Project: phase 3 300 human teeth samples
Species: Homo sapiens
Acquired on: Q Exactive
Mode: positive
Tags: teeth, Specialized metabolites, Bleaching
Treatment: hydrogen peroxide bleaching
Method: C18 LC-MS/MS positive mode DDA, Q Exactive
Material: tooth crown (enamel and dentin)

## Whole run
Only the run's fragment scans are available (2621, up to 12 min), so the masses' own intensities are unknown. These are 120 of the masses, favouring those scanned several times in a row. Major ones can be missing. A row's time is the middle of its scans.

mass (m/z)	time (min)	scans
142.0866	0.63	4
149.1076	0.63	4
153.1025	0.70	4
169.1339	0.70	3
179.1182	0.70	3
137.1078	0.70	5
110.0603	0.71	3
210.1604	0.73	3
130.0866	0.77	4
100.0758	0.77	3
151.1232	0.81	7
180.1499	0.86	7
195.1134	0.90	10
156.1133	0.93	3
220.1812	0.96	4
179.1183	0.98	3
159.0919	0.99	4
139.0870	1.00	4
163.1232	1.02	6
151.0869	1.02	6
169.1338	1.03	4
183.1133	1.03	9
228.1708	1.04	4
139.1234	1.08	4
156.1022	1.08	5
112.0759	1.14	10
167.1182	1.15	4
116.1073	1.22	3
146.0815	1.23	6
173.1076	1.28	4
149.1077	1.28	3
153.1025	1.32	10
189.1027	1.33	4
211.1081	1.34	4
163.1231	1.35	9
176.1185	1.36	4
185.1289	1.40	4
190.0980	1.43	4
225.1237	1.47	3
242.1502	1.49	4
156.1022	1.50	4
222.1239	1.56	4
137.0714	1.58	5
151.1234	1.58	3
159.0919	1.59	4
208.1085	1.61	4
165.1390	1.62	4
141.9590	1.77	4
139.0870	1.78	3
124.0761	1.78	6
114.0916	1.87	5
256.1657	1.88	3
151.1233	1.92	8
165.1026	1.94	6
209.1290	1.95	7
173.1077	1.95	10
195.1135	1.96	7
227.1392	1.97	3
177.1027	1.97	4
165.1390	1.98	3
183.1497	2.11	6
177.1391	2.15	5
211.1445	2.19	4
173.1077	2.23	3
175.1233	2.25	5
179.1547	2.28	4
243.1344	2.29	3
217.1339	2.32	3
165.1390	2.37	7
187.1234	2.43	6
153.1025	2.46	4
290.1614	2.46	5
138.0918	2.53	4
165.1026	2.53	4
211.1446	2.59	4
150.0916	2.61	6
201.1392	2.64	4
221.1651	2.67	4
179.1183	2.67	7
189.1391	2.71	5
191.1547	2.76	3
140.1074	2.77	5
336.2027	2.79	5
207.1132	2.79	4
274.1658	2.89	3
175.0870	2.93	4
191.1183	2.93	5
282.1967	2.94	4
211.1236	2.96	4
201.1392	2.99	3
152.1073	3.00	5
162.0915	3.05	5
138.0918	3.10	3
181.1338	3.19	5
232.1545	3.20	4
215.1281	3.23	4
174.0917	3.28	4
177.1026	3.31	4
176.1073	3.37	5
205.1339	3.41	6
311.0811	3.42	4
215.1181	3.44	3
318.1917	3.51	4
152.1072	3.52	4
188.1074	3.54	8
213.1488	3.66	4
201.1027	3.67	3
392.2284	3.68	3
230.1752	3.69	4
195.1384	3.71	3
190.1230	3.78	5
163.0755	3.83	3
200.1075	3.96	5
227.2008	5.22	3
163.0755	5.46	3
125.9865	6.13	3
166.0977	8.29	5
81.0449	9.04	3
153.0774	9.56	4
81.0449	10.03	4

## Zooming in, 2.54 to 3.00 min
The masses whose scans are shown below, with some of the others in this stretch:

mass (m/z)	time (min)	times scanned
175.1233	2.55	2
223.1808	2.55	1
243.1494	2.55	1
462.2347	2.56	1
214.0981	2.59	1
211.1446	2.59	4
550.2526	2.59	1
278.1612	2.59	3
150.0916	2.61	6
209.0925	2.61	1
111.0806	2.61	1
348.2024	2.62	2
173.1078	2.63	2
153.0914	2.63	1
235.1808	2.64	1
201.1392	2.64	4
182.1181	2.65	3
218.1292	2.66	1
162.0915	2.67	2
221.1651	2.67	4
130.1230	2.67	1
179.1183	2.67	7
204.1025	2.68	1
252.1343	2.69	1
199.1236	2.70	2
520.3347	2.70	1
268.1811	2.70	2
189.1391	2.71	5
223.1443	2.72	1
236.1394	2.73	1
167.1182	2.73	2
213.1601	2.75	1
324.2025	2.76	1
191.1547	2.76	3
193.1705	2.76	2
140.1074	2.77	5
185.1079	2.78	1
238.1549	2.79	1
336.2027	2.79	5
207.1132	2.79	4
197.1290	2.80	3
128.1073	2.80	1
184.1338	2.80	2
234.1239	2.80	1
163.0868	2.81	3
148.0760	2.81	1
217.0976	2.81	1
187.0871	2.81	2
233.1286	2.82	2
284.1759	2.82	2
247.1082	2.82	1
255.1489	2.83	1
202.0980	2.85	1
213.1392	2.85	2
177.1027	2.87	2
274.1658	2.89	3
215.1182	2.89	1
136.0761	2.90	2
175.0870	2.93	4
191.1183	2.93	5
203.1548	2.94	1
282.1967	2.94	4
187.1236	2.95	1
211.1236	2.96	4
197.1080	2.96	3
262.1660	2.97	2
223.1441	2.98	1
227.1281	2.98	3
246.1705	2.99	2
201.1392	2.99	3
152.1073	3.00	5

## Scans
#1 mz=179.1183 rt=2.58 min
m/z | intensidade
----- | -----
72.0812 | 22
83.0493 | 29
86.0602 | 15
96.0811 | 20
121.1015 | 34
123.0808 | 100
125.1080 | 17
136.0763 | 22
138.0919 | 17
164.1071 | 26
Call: Ion formula C10H15N2O+; adduct and structure open. (p = 0.93).
Assigned peaks: 72.0812 = C4H10N+ | 83.0493 = C5H7O+ loss of C5H8N2 | 86.0602 = C4H8NO+ loss of C6H7N | 96.0811 = C6H10N+ loss of C4H5NO | 121.1015 = C9H13+ loss of CH2N2O | 123.0808 = C8H11O+ loss of C2H4N2 | 125.1080 = C7H13N2+ loss of C3H2O | 136.0763 = C8H10NO+ loss of C2H5N | 138.0919 = C8H12NO+ loss of C2H3N

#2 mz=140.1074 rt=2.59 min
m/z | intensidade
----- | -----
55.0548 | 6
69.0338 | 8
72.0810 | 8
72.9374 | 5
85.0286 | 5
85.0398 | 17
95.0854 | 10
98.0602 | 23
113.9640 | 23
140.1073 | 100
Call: Ion formula C8H14NO+; adduct and structure open. (p = 0.91).
Assigned peaks: 55.0548 = C4H7+ loss of C4H7NO | 69.0338 = C4H5O+ loss of C4H9N | 72.0810 = C4H10N+ loss of C4H4O | 95.0854 = C7H11+ loss of CH3NO | 98.0602 = C5H8NO+ loss of C3H6 | 140.1073 = C8H14NO+ (precursor)

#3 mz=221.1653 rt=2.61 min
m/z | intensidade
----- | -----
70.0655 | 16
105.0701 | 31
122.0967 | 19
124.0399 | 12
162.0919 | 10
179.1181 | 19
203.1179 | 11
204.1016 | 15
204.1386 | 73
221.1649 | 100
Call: Likely formula C13H20N2O ([M+H]+, ion C13H21N2O+). (p = 0.86).
Assigned peaks: 70.0655 = C4H8N+ | 105.0701 = C8H9+ | 122.0967 = C8H12N+ loss of C5H9NO | 162.0919 = C10H12NO+ loss of C3H9N | 179.1181 = C10H15N2O+ loss of C3H6 | 204.1386 = C13H18NO+ loss of NH3 | 221.1649 = C13H21N2O+ (precursor)

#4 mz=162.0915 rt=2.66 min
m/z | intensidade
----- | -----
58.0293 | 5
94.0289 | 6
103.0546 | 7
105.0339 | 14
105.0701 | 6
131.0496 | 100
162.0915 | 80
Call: Ion formula C10H12NO+; adduct and structure open. (p = 1.00).
Assigned peaks: 58.0293 = C2H4NO+ | 94.0289 = C5H4NO+ loss of C5H8 | 103.0546 = C8H7+ loss of C2H5NO | 105.0339 = C7H5O+ loss of C3H7N | 105.0701 = C8H9+ loss of C2H3NO | 131.0496 = C9H7O+ loss of CH5N | 162.0915 = C10H12NO+ (precursor)

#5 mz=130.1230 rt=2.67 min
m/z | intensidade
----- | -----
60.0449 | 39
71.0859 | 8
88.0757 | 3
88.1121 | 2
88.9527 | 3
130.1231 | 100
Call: Likely formula C7H15NO ([M+H]+, ion C7H16NO+). (p = 0.97).
Ranked candidates for C7H15NO [M+H]+: 7% N-pentylacetamide, CCCCCNC(C)=O | 4% N-(3-Methylbutyl)acetamide, CC(=O)NCCC(C)C | 89% not listed
Assigned peaks: 60.0449 = C2H6NO+ loss of C5H10 | 71.0859 = C5H11+ loss of C2H5NO | 88.0757 = C4H10NO+ loss of C3H6 | 88.1121 = C5H14N+ loss of C2H2O | 130.1231 = C7H16NO+ (precursor)

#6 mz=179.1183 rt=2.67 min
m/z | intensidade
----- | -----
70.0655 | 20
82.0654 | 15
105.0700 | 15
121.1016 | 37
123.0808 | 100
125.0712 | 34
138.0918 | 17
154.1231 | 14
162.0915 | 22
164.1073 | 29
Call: Ion formula C10H15N2O+; adduct and structure open. (p = 0.93).
Assigned peaks: 70.0655 = C4H8N+ | 82.0654 = C5H8N+ loss of C5H7NO | 105.0700 = C8H9+ loss of C2H6N2O | 121.1016 = C9H13+ loss of CH2N2O | 123.0808 = C8H11O+ loss of C2H4N2 | 125.0712 = C6H9N2O+ loss of C4H6 | 138.0918 = C8H12NO+ loss of C2H3N | 162.0915 = C10H12NO+ loss of NH3

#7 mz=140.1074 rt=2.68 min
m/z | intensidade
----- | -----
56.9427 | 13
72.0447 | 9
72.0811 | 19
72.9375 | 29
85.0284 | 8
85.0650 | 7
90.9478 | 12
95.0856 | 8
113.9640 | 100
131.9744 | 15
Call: Tentative composition C8H14NO+. Much of the strong signal is not assigned to this ion.

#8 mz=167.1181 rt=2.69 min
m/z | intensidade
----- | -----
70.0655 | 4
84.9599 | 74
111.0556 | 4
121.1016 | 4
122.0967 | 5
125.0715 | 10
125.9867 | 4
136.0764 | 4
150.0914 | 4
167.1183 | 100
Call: Ion formula C9H15N2O+; adduct and structure open.

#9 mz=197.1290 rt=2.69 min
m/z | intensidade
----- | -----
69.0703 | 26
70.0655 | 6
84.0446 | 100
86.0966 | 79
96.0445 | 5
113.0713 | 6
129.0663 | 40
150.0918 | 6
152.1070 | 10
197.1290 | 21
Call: Ion formula C10H17N2O2+; adduct and structure open. (p = 0.93).
Assigned peaks: 69.0703 = C5H9+ | 70.0655 = C4H8N+ | 84.0446 = C4H6NO+ | 86.0966 = C5H12N+ | 96.0445 = C5H6NO+ | 113.0713 = C5H9N2O+ loss of C5H8O | 129.0663 = C5H9N2O2+ loss of C5H8 | 150.0918 = C9H12NO+ loss of CH5NO | 152.1070 = C9H14NO+ loss of CH3NO | 197.1290 = C10H17N2O2+ (precursor)

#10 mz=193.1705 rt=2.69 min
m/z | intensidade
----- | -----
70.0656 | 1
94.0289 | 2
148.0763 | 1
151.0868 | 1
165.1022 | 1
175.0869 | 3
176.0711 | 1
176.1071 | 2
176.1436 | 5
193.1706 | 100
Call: Tentative composition C12H21N2+. The call may need more than this one scan.

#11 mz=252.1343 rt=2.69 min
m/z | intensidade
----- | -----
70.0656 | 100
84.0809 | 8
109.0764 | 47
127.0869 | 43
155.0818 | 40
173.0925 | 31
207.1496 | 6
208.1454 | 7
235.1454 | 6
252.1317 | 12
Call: Tentative composition C12H18N3O3+. (p = 0.82).
Assigned peaks: 70.0656 = C4H8N+ | 84.0809 = C5H10N+ | 109.0764 = C6H9N2+ | 127.0869 = C6H11N2O+ | 155.0818 = C7H11N2O2+ loss of C5H7NO | 173.0925 = C7H13N2O3+ loss of C5H5N | 208.1454 = C11H18N3O+ loss of CO2

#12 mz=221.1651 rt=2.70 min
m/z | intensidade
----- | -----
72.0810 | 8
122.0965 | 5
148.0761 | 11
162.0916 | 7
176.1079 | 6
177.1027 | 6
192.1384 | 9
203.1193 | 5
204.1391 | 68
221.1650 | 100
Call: Likely formula C13H20N2O ([M+H]+, ion C13H21N2O+). (p = 0.86).
Assigned peaks: 72.0810 = C4H10N+ | 122.0965 = C8H12N+ loss of C5H9NO | 148.0761 = C9H10NO+ loss of C4H11N | 162.0916 = C10H12NO+ loss of C3H9N | 176.1079 = C11H14NO+ loss of C2H7N | 177.1027 = C10H13N2O+ loss of C3H8 | 192.1384 = C12H18NO+ loss of CH3N | 204.1391 = C13H18NO+ loss of NH3 | 221.1650 = C13H21N2O+ (precursor)

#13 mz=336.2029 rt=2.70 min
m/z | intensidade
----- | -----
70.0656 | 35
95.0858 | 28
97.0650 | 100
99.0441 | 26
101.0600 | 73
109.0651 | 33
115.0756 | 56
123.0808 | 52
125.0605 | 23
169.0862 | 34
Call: Ion formula C15H30NO7+; adduct and structure open. (p = 0.91).
Assigned peaks: 95.0858 = C7H11+ | 97.0650 = C6H9O+ | 99.0441 = C5H7O2+ | 101.0600 = C5H9O2+ | 109.0651 = C7H9O+ | 115.0756 = C6H11O2+ | 123.0808 = C8H11O+ | 125.0605 = C7H9O2+ | 169.0862 = C9H13O3+

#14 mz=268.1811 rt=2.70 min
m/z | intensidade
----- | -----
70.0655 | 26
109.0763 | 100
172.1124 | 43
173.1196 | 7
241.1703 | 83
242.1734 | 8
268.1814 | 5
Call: Ion formula C17H22N3+; adduct and structure open. (p = 0.99).
Assigned peaks: 70.0655 = C4H8N+ | 109.0763 = C6H9N2+ | 172.1124 = C12H14N+ loss of C5H8N2 | 241.1703 = C16H21N2+ loss of HCN | 268.1814 = C17H22N3+ (precursor)

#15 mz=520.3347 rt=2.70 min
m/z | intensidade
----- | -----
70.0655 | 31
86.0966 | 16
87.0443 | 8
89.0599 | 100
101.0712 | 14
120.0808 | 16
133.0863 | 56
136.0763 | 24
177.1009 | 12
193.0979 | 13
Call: Tentative composition C22H50NO12+. (p = 0.79). Likely class: Organooxygen compounds.
Assigned peaks: 87.0443 = C4H7O2+ | 89.0599 = C4H9O2+ | 133.0863 = C6H13O3+

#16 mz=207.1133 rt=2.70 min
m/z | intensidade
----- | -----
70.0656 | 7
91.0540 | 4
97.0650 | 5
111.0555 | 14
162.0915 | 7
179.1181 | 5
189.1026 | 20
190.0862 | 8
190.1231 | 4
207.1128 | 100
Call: Ion formula C11H15N2O2+; adduct and structure open. (p = 0.99).
Assigned peaks: 70.0656 = C4H8N+ | 91.0540 = C7H7+ | 97.0650 = C6H9O+ | 111.0555 = C5H7N2O+ loss of C6H8O | 162.0915 = C10H12NO+ loss of CH3NO | 179.1181 = C10H15N2O+ loss of CO | 189.1026 = C11H13N2O+ loss of H2O | 190.0862 = C11H12NO2+ loss of NH3 | 207.1128 = C11H15N2O2+ (precursor)

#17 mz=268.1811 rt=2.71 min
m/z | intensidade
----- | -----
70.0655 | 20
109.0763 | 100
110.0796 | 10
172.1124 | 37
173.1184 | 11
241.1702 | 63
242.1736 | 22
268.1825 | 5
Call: Ion formula C17H22N3+; adduct and structure open. (p = 0.99).
Assigned peaks: 70.0655 = C4H8N+ | 109.0763 = C6H9N2+ | 172.1124 = C12H14N+ loss of C5H8N2 | 241.1702 = C16H21N2+ loss of HCN | 268.1825 = C17H22N3+ (precursor)

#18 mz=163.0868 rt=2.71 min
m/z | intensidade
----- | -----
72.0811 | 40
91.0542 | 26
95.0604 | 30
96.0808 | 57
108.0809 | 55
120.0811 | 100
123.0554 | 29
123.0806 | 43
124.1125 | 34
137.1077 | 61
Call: Ion formula C9H11N2O+; adduct and structure open. (p = 0.92).
Assigned peaks: 91.0542 = C7H7+ loss of C2H4N2O | 95.0604 = C5H7N2+ loss of C4H4O | 96.0808 = C6H10N+ loss of C3HNO | 108.0809 = C7H10N+ loss of C2HNO | 120.0811 = C8H10N+ loss of HNCO | 123.0554 = C6H7N2O+ loss of C3H4 | 123.0806 = C8H11O+ loss of CN2

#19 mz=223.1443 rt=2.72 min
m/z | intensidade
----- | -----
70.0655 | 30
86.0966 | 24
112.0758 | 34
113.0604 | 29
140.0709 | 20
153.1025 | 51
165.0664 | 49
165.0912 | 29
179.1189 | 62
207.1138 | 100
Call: Tentative composition C12H19N2O2+. (p = 0.72).
Assigned peaks: 70.0655 = C4H8N+ | 86.0966 = C5H12N+ | 112.0758 = C6H10NO+ | 113.0604 = C6H9O2+ | 140.0709 = C7H10NO2+ loss of C5H9N | 153.1025 = C8H13N2O+ loss of C4H6O | 165.0664 = C8H9N2O2+ loss of C4H10 | 165.0912 = C10H13O2+ loss of C2H6N2 | 179.1189 = C10H15N2O+ loss of C2H4O | 207.1138 = C11H15N2O2+ loss of CH4

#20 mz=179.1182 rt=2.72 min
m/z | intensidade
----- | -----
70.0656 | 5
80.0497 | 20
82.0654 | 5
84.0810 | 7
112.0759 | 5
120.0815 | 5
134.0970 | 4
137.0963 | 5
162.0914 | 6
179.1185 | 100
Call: Ion formula C10H15N2O+; adduct and structure open. (p = 0.99).
Assigned peaks: 70.0656 = C4H8N+ | 80.0497 = C5H6N+ loss of C5H9NO | 82.0654 = C5H8N+ loss of C5H7NO | 84.0810 = C5H10N+ loss of C5H5NO | 112.0759 = C6H10NO+ loss of C4H5N | 120.0815 = C8H10N+ loss of C2H5NO | 134.0970 = C9H12N+ loss of CH3NO | 137.0963 = C9H13O+ loss of CH2N2 | 162.0914 = C10H12NO+ loss of NH3 | 179.1185 = C10H15N2O+ (precursor)

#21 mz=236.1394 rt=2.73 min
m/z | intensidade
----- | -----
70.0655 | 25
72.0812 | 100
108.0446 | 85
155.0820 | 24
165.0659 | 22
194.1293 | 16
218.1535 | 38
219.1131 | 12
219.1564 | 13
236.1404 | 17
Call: Likely formula C12H17N3O2 ([M+H]+, ion C12H18N3O2+). (p = 0.79).
Ranked candidates for C12H17N3O2 [M+H]+: 7% Cn1cccc1C(=O)NCC(=O)N1CCCC1 (in silico) | 4% Inidascamine, NC(C(=O)N1CCCC1)C(O)c1ccncc1 | 89% not listed
Assigned peaks: 70.0655 = C4H8N+ | 72.0812 = C4H10N+ | 108.0446 = C6H6NO+ | 155.0820 = C7H11N2O2+ loss of C5H7N | 165.0659 = C8H9N2O2+ loss of C4H9N | 194.1293 = C10H16N3O+ loss of C2H2O | 219.1131 = C12H15N2O2+ loss of NH3 | 236.1404 = C12H18N3O2+ (precursor)

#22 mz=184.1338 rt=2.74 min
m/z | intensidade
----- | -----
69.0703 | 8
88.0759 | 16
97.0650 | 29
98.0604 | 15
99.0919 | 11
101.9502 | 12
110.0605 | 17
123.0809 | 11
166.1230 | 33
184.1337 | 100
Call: Ion formula C10H18NO2+; adduct and structure open. (p = 0.98).
Assigned peaks: 69.0703 = C5H9+ | 88.0759 = C4H10NO+ loss of C6H8O | 97.0650 = C6H9O+ loss of C4H9NO | 98.0604 = C5H8NO+ loss of C5H10O | 110.0605 = C6H8NO+ loss of C4H10O | 123.0809 = C8H11O+ loss of C2H7NO | 166.1230 = C10H16NO+ loss of H2O | 184.1337 = C10H18NO2+ (precursor)

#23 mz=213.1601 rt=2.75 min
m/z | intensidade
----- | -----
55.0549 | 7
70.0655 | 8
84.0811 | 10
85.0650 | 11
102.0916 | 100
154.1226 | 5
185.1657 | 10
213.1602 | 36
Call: Likely formula C11H20N2O2 ([M+H]+, ion C11H21N2O2+). (p = 0.71).
Assigned peaks: 55.0549 = C4H7+ | 70.0655 = C4H8N+ | 84.0811 = C5H10N+ | 85.0650 = C5H9O+ | 102.0916 = C5H12NO+ | 154.1226 = C9H16NO+ loss of C2H5NO | 185.1657 = C10H21N2O+ loss of CO | 213.1602 = C11H21N2O2+ (precursor)

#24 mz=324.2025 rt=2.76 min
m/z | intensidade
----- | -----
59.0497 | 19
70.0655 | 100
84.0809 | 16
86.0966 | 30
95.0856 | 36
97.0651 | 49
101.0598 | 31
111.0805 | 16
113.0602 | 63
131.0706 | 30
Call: Tentative composition C14H30NO7+. This ion alone may not settle the call. (p = 0.67).
Assigned peaks: 59.0497 = C3H7O+ | 70.0655 = C4H8N+ | 84.0809 = C5H10N+ | 86.0966 = C5H12N+ | 95.0856 = C7H11+ | 97.0651 = C6H9O+ | 101.0598 = C5H9O2+ | 111.0805 = C7H11O+ | 113.0602 = C6H9O2+ | 131.0706 = C6H11O3+

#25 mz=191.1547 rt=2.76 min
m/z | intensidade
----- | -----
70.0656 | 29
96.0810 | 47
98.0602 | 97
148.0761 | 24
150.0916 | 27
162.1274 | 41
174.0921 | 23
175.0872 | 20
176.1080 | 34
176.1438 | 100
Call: Tentative composition C12H19N2+. Much of the strong signal is not assigned to this ion.

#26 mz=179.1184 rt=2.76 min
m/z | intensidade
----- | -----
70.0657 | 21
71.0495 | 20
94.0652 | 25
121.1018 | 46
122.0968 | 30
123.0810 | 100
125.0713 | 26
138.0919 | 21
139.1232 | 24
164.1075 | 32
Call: Ion formula C10H15N2O+; adduct and structure open. (p = 0.93).
Assigned peaks: 70.0657 = C4H8N+ | 71.0495 = C4H7O+ | 94.0652 = C6H8N+ loss of C4H7NO | 121.1018 = C9H13+ loss of CH2N2O | 122.0968 = C8H12N+ loss of C2H3NO | 123.0810 = C8H11O+ loss of C2H4N2 | 125.0713 = C6H9N2O+ loss of C4H6 | 138.0919 = C8H12NO+ loss of C2H3N

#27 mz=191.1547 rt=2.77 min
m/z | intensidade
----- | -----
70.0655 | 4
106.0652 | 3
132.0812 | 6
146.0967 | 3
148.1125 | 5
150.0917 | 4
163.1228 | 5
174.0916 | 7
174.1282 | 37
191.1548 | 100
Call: Ion formula C12H19N2+; adduct and structure open. (p = 0.97).
Assigned peaks: 70.0655 = C4H8N+ | 106.0652 = C7H8N+ loss of C5H11N | 132.0812 = C9H10N+ loss of C3H9N | 146.0967 = C10H12N+ loss of C2H7N | 148.1125 = C10H14N+ loss of C2H5N | 163.1228 = C10H15N2+ loss of C2H4 | 174.1282 = C12H16N+ loss of NH3 | 191.1548 = C12H19N2+ (precursor)

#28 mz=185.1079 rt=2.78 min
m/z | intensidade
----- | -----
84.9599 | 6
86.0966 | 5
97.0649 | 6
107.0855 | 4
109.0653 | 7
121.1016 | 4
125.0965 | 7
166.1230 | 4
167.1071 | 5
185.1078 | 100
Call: Fragments with one fitting formula: 121.1016 C9H13+, 107.0855 C8H11+.

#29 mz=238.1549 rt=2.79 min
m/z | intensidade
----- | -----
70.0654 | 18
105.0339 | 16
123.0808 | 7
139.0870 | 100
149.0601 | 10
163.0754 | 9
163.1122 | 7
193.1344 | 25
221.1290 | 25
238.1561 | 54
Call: Tentative composition C12H20N3O2+. A better scan would help confirm this. (p = 0.81).
Assigned peaks: 70.0654 = C4H8N+ | 105.0339 = C7H5O+ | 123.0808 = C8H11O+ | 139.0870 = C7H11N2O+ loss of C5H9NO | 149.0601 = C9H9O2+ loss of C3H11N3 | 163.0754 = C10H11O2+ loss of C2H9N3 | 163.1122 = C11H15O+ loss of CH5N3O | 193.1344 = C11H17N2O+ loss of CH3NO | 221.1290 = C12H17N2O2+ loss of NH3 | 238.1561 = C12H20N3O2+ (precursor)

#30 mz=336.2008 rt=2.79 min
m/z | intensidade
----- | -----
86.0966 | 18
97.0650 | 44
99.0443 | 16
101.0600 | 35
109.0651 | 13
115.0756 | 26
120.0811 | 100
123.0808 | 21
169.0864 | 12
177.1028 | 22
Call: Ion formula C15H30NO7+; adduct and structure open. A better scan would help confirm this. (p = 0.90).
Assigned peaks: 97.0650 = C6H9O+ | 99.0443 = C5H7O2+ | 101.0600 = C5H9O2+ | 109.0651 = C7H9O+ | 115.0756 = C6H11O2+ | 123.0808 = C8H11O+ | 169.0864 = C9H13O3+

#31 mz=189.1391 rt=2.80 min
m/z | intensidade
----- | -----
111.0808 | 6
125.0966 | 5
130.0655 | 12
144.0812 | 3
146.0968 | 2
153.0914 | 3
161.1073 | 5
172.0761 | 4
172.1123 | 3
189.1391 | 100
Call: Ion formula C12H17N2+; adduct and structure open. (p = 0.91).
Assigned peaks: 130.0655 = C9H8N+ loss of C3H9N | 144.0812 = C10H10N+ loss of C2H7N | 146.0968 = C10H12N+ loss of C2H5N | 161.1073 = C10H13N2+ loss of C2H4 | 172.1123 = C12H14N+ loss of NH3 | 189.1391 = C12H17N2+ (precursor)

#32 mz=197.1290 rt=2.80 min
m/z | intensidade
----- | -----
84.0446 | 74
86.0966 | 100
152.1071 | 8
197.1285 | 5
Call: Ion formula C10H17N2O2+; adduct and structure open. (p = 0.93).
Ranked candidates: 6% N-(2-hydroxy-3-methylbutyl)-5-oxopyrrolidine-2-carboxamide, CC(C)C(O)CNC(=O)C1CCC(=O)N1 as [M+H-H2O]+ | 6% Fasoracetam, O=C1CCC(C(=O)N2CCCCC2)N1 as [M+H]+ | 3% N-(3-hydroxypentyl)-5-oxopyrrolidine-2-carboxamide, CCC(O)CCNC(=O)C1CCC(=O)N1 as [M+H-H2O]+ | 85% not listed
Assigned peaks: 84.0446 = C4H6NO+ | 86.0966 = C5H12N+ | 152.1071 = C9H14NO+ loss of CH3NO | 197.1285 = C10H17N2O2+ (precursor)

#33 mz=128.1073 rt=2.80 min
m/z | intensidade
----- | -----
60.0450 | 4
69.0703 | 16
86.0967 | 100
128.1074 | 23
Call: Ion formula C7H14NO+; adduct and structure open. (p = 0.99).
Ranked candidates for C7H13NO [M+H]+: 30% N-pent-4-enylacetamide, C=CCCCNC(C)=O | 3% N-[(E)-pent-2-en-2-yl]acetamide, CCC=C(C)NC(C)=O | 67% not listed
Assigned peaks: 60.0450 = C2H6NO+ loss of C5H8 | 69.0703 = C5H9+ loss of C2H5NO | 86.0967 = C5H12N+ loss of C2H2O | 128.1074 = C7H14NO+ (precursor)

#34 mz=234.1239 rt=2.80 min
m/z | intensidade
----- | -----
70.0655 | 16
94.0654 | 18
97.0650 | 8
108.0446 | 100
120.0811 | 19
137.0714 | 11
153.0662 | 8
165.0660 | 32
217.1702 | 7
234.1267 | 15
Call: Tentative composition C12H16N3O2+. (p = 0.80).
Assigned peaks: 70.0655 = C4H8N+ | 94.0654 = C6H8N+ | 97.0650 = C6H9O+ | 108.0446 = C6H6NO+ | 120.0811 = C8H10N+ | 137.0714 = C7H9N2O+ loss of C5H7NO | 153.0662 = C7H9N2O2+ loss of C5H7N | 165.0660 = C8H9N2O2+ loss of C4H7N | 234.1267 = C12H16N3O2+ (precursor)

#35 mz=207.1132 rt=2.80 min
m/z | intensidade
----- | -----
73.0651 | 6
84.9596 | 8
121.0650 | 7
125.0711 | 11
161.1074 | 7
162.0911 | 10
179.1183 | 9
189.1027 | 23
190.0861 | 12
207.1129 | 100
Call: Likely formula C11H14N2O2 ([M+H]+, ion C11H15N2O2+). (p = 0.83).
Assigned peaks: 73.0651 = C4H9O+ | 121.0650 = C8H9O+ loss of C3H6N2O | 125.0711 = C6H9N2O+ loss of C5H6O | 161.1074 = C10H13N2+ loss of CH2O2 | 162.0911 = C10H12NO+ loss of CH3NO | 179.1183 = C10H15N2O+ loss of CO | 189.1027 = C11H13N2O+ loss of H2O | 190.0861 = C11H12NO2+ loss of NH3 | 207.1129 = C11H15N2O2+ (precursor)

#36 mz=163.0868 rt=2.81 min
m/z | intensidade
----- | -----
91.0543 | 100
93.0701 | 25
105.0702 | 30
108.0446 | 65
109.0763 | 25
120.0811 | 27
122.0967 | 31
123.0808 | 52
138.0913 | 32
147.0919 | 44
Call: Ion formula C9H11N2O+; adduct and structure open. (p = 0.98).
Assigned peaks: 91.0543 = C7H7+ loss of C2H4N2O | 93.0701 = C7H9+ loss of C2H2N2O | 105.0702 = C8H9+ loss of CH2N2O | 108.0446 = C6H6NO+ loss of C3H5N | 109.0763 = C6H9N2+ loss of C3H2O | 120.0811 = C8H10N+ loss of HNCO | 123.0808 = C8H11O+ loss of CN2

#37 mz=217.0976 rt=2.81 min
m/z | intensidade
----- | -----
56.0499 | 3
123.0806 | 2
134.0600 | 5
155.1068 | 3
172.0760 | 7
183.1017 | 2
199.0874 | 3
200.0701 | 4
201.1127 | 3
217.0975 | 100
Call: Likely formula C12H12N2O2 ([M+H]+, ion C12H13N2O2+). (p = 0.89).
Assigned peaks: 56.0499 = C3H6N+ | 123.0806 = C8H11O+ loss of C4H2N2O | 134.0600 = C8H8NO+ loss of C4H5NO | 172.0760 = C11H10NO+ loss of CH3NO | 199.0874 = C12H11N2O+ loss of H2O | 200.0701 = C12H10NO2+ loss of NH3 | 217.0975 = C12H13N2O2+ (precursor)

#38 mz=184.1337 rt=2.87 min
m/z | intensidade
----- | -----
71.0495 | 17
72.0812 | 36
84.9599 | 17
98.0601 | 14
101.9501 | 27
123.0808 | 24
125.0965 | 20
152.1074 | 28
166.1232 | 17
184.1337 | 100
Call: Ion formula C10H18NO2+; adduct and structure open. (p = 1.00).
Assigned peaks: 71.0495 = C4H7O+ | 72.0812 = C4H10N+ | 98.0601 = C5H8NO+ loss of C5H10O | 123.0808 = C8H11O+ loss of C2H7NO | 125.0965 = C8H13O+ loss of C2H5NO | 152.1074 = C9H14NO+ loss of CH4O | 166.1232 = C10H16NO+ loss of H2O | 184.1337 = C10H18NO2+ (precursor)

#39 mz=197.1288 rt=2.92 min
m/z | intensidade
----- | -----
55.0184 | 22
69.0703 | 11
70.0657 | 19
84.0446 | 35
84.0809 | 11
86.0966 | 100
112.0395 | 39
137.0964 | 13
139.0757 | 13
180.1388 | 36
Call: Likely formula C10H16N2O2 ([M+H]+, ion C10H17N2O2+). (p = 0.78).
Assigned peaks: 55.0184 = C3H3O+ | 69.0703 = C5H9+ | 70.0657 = C4H8N+ | 84.0446 = C4H6NO+ | 84.0809 = C5H10N+ | 86.0966 = C5H12N+ | 112.0395 = C5H6NO2+ loss of C5H11N | 137.0964 = C9H13O+ loss of CH4N2O | 139.0757 = C8H11O2+ loss of C2H6N2

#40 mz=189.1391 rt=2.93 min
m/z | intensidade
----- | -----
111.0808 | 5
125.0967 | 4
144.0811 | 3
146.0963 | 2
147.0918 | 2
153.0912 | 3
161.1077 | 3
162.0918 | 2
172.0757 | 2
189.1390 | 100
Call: Tentative composition C12H17N2+. A better scan would help confirm this.

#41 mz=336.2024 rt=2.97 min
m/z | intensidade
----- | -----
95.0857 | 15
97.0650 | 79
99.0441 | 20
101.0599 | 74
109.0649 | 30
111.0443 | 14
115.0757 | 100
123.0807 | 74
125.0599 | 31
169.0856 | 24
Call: Likely formula C15H26O7 ([M+NH4]+, ion C15H30NO7+). (p = 0.87).
Assigned peaks: 95.0857 = C7H11+ | 97.0650 = C6H9O+ | 99.0441 = C5H7O2+ | 101.0599 = C5H9O2+ | 109.0649 = C7H9O+ | 111.0443 = C6H7O2+ | 115.0757 = C6H11O2+ | 123.0807 = C8H11O+ | 125.0599 = C7H9O2+ | 169.0856 = C9H13O3+

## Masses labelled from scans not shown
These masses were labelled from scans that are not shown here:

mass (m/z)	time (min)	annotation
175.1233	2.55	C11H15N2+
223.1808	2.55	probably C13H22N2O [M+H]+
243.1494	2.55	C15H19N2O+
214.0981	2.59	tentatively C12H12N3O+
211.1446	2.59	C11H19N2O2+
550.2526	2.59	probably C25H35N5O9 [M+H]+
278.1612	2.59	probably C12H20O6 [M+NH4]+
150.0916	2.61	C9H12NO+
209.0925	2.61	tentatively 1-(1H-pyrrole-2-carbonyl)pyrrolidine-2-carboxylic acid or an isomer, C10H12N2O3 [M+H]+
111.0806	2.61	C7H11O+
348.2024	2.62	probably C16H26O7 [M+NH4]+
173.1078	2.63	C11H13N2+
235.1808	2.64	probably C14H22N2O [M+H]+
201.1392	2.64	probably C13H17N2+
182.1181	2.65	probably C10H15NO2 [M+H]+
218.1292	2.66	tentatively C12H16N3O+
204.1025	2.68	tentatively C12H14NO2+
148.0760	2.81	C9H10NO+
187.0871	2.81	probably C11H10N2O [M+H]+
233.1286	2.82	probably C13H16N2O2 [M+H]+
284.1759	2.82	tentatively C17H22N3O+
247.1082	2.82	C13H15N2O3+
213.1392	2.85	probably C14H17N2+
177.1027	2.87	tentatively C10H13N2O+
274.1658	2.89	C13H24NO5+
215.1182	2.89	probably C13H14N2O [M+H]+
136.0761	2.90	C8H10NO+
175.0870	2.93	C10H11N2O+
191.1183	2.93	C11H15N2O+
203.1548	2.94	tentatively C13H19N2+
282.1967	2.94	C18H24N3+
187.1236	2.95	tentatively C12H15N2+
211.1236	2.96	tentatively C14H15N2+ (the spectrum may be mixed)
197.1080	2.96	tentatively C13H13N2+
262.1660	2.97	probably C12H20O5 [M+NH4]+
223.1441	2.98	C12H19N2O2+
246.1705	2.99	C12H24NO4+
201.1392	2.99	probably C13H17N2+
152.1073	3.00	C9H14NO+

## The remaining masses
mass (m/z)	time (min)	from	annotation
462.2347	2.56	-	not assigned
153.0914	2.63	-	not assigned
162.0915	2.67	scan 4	C10H12NO+
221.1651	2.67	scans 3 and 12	probably C13H20N2O [M+H]+
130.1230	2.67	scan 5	probably C7H15NO [M+H]+
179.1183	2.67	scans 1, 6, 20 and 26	C10H15N2O+
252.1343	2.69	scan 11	tentatively C12H18N3O3+
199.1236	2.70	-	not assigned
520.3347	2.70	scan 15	tentatively C22H50NO12+
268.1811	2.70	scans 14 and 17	C17H22N3+
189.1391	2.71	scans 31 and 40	C12H17N2+
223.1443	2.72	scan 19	tentatively C12H19N2O2+
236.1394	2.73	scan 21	probably C12H17N3O2 [M+H]+
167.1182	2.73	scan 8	probably C9H15N2O+
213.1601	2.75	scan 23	probably C11H20N2O2 [M+H]+
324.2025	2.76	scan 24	tentatively C14H30NO7+
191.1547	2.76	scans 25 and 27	tentatively C12H19N2+ (the spectrum may be mixed)
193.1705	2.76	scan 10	tentatively C12H21N2+
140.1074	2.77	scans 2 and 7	C8H14NO+
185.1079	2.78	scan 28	not assigned
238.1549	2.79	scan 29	tentatively C12H20N3O2+
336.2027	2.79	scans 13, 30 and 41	probably C15H26O7 [M+NH4]+
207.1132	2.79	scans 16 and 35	probably C11H14N2O2 [M+H]+
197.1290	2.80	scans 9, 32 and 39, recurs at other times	probably C10H16N2O2 [M+H]+ (perhaps background, or a peak's tail)
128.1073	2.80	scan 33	C7H14NO+
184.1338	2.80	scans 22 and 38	C10H18NO2+
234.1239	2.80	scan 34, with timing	probably [M+NH4]+ of the molecule that gives 217.0976 (C12H12N2O2)
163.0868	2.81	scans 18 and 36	C9H11N2O+
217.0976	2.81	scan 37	probably C12H12N2O2 [M+H]+
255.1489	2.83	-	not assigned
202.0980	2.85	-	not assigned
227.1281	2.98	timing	probably [M+H-H2O]+ of the molecule that gives 262.1660 (C12H20O5)

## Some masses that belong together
- At 2.81 min, 2 masses probably come from one molecule, C12H12N2O2: 217.0976 [M+H]+ and 234.1239 [M+NH4]+.
- At 2.97 min, 2 masses probably come from one molecule, C12H20O5: 262.1660 [M+NH4]+ and 227.1281 [M+H-H2O]+.